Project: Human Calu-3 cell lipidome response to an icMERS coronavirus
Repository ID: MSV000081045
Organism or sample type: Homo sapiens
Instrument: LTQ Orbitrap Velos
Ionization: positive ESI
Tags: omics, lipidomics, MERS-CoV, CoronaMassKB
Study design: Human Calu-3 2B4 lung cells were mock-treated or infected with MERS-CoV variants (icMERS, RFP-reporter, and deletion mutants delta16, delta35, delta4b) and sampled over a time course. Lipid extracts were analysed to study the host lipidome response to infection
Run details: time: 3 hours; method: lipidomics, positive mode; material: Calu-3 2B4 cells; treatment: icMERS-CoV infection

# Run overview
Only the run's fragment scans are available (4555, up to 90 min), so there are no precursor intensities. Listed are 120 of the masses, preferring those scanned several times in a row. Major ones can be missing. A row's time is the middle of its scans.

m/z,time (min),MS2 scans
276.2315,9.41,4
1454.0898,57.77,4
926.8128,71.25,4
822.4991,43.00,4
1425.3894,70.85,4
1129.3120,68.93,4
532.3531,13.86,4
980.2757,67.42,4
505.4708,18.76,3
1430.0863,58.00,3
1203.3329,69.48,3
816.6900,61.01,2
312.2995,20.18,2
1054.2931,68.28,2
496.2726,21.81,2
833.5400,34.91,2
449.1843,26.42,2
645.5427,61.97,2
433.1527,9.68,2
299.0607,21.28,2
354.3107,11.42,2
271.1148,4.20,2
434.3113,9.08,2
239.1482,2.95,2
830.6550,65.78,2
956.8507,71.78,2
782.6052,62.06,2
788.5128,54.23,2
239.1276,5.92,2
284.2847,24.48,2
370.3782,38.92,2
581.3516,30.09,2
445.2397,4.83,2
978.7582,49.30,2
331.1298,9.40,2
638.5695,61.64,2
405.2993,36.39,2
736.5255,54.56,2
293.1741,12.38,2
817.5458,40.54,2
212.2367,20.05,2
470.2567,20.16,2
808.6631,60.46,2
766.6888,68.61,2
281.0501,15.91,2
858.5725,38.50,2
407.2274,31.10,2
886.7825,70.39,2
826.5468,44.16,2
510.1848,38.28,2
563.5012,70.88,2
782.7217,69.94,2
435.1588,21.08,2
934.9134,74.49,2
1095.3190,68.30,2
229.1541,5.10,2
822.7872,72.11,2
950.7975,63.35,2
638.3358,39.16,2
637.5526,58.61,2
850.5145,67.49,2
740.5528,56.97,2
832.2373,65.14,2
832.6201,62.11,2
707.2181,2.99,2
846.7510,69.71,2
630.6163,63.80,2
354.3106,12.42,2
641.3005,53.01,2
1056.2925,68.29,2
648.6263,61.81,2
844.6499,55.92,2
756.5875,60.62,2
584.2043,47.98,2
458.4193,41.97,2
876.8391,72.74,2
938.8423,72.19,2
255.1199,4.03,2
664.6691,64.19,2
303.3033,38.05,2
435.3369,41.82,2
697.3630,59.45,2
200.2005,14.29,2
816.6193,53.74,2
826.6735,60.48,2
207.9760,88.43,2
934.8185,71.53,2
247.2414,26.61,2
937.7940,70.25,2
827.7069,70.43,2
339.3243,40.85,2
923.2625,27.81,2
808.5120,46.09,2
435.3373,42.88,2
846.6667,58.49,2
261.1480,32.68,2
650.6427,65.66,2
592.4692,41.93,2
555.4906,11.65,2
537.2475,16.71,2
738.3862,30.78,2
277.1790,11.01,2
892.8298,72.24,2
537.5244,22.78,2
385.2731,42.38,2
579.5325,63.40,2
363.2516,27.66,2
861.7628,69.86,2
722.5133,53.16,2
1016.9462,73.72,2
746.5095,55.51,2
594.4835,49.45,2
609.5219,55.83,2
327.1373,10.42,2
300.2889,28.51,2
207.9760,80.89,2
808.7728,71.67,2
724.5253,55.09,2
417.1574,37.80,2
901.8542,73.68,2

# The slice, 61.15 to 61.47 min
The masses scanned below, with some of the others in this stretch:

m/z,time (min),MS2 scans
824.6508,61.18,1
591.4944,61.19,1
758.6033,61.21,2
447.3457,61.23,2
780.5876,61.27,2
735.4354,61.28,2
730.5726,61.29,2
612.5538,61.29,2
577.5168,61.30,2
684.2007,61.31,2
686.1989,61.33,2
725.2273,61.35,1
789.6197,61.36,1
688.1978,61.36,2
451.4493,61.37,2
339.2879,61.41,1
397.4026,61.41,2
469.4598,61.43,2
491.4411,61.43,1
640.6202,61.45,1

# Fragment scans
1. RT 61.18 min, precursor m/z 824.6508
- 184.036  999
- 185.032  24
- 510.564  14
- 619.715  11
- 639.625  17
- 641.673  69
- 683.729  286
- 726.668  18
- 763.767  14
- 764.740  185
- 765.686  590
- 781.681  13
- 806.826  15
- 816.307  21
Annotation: Tentative composition C48H91NO7P+. This scan alone may not settle the call.

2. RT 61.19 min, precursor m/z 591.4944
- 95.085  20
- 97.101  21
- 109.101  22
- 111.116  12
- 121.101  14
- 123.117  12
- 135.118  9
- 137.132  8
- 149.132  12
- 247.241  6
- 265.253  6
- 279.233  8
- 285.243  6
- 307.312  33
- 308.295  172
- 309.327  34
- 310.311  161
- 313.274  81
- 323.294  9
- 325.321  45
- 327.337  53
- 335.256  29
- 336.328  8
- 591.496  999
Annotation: Tentative composition C35H68NaO5+.

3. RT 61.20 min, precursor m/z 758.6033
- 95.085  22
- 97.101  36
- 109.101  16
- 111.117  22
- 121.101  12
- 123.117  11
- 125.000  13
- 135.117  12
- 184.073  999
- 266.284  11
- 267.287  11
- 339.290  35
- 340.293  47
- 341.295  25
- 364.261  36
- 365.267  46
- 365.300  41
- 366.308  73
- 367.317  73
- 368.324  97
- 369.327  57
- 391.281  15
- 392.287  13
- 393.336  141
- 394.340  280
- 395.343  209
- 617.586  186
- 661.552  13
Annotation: Tentative composition C43H85NO7P+. Class: Glycerophospholipids.
Peak assignments:
- 184.073 C5H15NO4P+
- 393.336 C25H45O3+
- 617.586 C41H77O3+ loss of C2H8NO4P

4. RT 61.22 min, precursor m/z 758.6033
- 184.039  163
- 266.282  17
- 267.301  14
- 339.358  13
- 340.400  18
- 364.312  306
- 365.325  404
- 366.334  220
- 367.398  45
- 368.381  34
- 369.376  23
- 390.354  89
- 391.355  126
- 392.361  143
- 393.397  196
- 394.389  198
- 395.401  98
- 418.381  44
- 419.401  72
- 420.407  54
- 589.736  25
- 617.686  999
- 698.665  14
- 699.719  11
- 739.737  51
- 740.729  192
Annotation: Tentative composition C43H85NO7P+. This scan alone may not settle the call. Some main peaks are unassigned, so the spectrum may be mixed.

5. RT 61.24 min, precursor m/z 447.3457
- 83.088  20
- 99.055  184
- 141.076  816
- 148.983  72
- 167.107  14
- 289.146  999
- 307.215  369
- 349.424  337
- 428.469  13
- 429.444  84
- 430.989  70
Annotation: Tentative composition C28H47O4+. This scan alone may not settle the call. Some main peaks are unassigned, so the spectrum may be mixed.

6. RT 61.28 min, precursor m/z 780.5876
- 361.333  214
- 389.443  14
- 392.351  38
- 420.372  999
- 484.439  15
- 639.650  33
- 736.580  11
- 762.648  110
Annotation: Tentative composition C45H83NO7P+. Class: Glycerophospholipids.
Peak assignments:
- 361.333 C21H45O4+

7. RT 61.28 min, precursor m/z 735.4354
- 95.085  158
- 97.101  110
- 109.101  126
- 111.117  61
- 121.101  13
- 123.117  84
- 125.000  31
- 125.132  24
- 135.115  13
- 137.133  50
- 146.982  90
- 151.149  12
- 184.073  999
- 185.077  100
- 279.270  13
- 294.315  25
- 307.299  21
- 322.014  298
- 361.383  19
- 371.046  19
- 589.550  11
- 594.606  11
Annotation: Small ions: 137.133 C10H17+, 123.117 C9H15+, 111.117 C8H15+, 109.101 C8H13+, 97.101 C7H13+, 95.085 C7H11+. No formula scored well. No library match.

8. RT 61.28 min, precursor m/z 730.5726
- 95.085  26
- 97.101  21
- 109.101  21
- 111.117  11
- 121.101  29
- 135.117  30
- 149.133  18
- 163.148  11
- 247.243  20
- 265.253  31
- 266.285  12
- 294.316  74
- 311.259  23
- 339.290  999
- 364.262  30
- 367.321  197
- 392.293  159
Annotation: Composition C41H81NO7P+; not identified further. Class: Glycerophospholipids.
Peak assignments:
- 294.316 C20H40N+
- 339.290 C21H39O3+
- 367.321 C23H43O3+
- 392.293 C20H43NO4P+

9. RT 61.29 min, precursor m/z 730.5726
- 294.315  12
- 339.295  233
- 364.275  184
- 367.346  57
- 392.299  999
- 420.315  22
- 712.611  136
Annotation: Composition C41H81NO7P+; not identified further.

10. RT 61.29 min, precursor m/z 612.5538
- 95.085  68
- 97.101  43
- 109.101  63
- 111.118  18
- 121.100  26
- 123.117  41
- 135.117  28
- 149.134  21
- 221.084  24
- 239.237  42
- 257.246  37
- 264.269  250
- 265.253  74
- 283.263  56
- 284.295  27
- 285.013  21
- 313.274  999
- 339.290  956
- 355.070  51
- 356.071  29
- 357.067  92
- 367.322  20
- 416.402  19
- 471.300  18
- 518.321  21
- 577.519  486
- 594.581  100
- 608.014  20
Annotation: Composition C37H74NO5+; not identified further. Class: Glycerolipids.
Peak assignments:
- 95.085 C7H11+
- 97.101 C7H13+
- 109.101 C8H13+
- 123.117 C9H15+
- 239.237 C16H31O+
- 264.269 C18H34N+
- 265.253 C18H33O+
- 283.263 C18H35O2+
- 313.274 C19H37O3+
- 339.290 C21H39O3+
- 577.519 C37H69O4+ loss of H2O + NH3

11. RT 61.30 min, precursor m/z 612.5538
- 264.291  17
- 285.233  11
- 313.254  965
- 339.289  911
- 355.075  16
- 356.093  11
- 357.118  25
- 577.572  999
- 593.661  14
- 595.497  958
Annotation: Tentative composition C37H74NO5+. Some main peaks are unassigned, so the spectrum may be mixed.

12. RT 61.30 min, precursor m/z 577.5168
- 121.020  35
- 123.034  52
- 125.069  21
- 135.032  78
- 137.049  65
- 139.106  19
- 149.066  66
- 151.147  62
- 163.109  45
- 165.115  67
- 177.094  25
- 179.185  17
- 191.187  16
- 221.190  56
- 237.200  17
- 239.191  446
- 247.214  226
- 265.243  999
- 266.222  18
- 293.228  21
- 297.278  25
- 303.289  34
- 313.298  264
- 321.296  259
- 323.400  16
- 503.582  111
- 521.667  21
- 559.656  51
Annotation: Tentative composition C37H69O4+. This scan alone may not settle the call.

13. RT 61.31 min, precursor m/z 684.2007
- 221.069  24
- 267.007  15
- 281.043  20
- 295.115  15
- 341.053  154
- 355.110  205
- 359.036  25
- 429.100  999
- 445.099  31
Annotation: Reads as siloxane background ion. This scan alone may not settle the call.

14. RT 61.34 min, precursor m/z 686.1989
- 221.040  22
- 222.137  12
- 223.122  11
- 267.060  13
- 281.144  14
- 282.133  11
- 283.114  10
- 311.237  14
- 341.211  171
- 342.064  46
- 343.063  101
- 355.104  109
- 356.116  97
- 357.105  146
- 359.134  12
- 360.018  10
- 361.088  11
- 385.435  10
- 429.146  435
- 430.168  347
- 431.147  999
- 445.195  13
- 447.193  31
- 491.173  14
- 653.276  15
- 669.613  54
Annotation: Reads as siloxane background ion. This scan alone may not settle the call.

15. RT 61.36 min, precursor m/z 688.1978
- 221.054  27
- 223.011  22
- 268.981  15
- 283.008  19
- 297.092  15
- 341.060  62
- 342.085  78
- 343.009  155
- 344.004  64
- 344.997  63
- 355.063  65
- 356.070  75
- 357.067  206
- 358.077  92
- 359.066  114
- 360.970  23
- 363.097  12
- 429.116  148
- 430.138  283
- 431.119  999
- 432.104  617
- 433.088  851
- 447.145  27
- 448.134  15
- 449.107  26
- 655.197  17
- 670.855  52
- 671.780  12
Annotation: Formula candidates: C34H35NNaO13+ 0.13. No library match.

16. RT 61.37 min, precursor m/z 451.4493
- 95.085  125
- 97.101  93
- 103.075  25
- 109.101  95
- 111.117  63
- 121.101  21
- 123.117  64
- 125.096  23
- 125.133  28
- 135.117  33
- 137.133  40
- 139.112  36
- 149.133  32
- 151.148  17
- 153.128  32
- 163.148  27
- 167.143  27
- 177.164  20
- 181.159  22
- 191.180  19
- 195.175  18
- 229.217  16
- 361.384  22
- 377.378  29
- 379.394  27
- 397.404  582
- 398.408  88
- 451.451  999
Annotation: Formula candidates: C30H59O2+ 0.89. Under C30H59O2+: assigned product ions: 397.404 C26H53O2+, 379.394 C26H51O+, 377.378 C26H49O+, 167.143 C11H19O+, 163.148 C12H19+, 153.128 C10H17O+, 149.133 C11H17+, 139.112 C9H15O+, 137.133 C10H17+, 135.117 C10H15+, 125.133 C9H17+, 123.117 C9H15+, 111.117 C8H15+, 109.101 C8H13+, 103.075 C5H11O2+, 97.101 C7H13+, 95.085 C7H11+. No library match.

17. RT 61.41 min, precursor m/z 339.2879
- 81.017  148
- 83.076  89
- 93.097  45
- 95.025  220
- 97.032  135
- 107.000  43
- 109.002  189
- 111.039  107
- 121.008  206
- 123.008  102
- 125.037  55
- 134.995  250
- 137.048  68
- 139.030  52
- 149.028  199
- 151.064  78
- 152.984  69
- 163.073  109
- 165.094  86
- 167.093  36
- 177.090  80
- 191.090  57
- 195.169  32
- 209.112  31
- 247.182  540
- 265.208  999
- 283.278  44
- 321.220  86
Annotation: Composition C21H39O3+; not identified further. This scan alone may not settle the call. Some main peaks are unassigned, so the spectrum may be mixed.

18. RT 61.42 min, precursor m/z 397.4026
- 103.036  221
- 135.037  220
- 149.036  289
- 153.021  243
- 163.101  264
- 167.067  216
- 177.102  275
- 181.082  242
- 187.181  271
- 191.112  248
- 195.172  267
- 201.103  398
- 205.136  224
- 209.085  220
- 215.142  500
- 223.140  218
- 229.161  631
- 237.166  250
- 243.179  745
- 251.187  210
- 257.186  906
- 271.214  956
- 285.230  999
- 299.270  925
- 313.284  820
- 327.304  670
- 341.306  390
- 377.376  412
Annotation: Tentative composition C26H53O2+. Some main peaks are unassigned, so the spectrum may be mixed.

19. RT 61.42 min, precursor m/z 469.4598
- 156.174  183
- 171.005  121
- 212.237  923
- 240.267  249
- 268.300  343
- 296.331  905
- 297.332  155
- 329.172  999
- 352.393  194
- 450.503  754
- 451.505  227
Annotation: Tentative composition C30H61O3+. This scan alone may not settle the call.

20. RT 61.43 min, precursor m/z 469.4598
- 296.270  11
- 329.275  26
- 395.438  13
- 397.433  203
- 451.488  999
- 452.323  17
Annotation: Tentative composition C30H61O3+. This scan alone may not settle the call.

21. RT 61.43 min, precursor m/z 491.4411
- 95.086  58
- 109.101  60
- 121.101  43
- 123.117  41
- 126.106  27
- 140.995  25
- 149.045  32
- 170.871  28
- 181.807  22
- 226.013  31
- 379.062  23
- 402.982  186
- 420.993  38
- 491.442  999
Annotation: Tentative composition C30H60NaO3+. This ion alone may not settle the call.

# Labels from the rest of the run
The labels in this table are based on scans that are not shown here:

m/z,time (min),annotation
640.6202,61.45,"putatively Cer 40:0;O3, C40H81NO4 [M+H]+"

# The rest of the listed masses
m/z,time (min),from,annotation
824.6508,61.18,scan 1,tentatively C48H91NO7P+
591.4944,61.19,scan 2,tentatively C35H68NaO5+
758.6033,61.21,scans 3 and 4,tentatively C43H85NO7P+
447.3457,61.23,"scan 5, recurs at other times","tentatively C28H47O4+ (the spectrum may be mixed) (perhaps background, or a peak's tail)"
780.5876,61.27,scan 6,tentatively C45H83NO7P+
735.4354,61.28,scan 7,unlabelled
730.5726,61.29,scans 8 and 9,C41H81NO7P+
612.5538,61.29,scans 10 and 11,C37H74NO5+
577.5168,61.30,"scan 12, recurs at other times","tentatively C37H69O4+ (perhaps background, or a peak's tail)"
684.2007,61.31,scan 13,probably a siloxane background ion
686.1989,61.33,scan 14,probably a siloxane background ion
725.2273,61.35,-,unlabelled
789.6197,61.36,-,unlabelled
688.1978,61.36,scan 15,unlabelled
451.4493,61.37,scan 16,unlabelled
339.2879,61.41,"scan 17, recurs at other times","probably C21H39O3+ (the spectrum may be mixed) (perhaps background, or a peak's tail)"
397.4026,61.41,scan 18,tentatively C26H53O2+ (the spectrum may be mixed)
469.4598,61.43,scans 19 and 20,tentatively C30H61O3+
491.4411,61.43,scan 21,tentatively C30H60NaO3+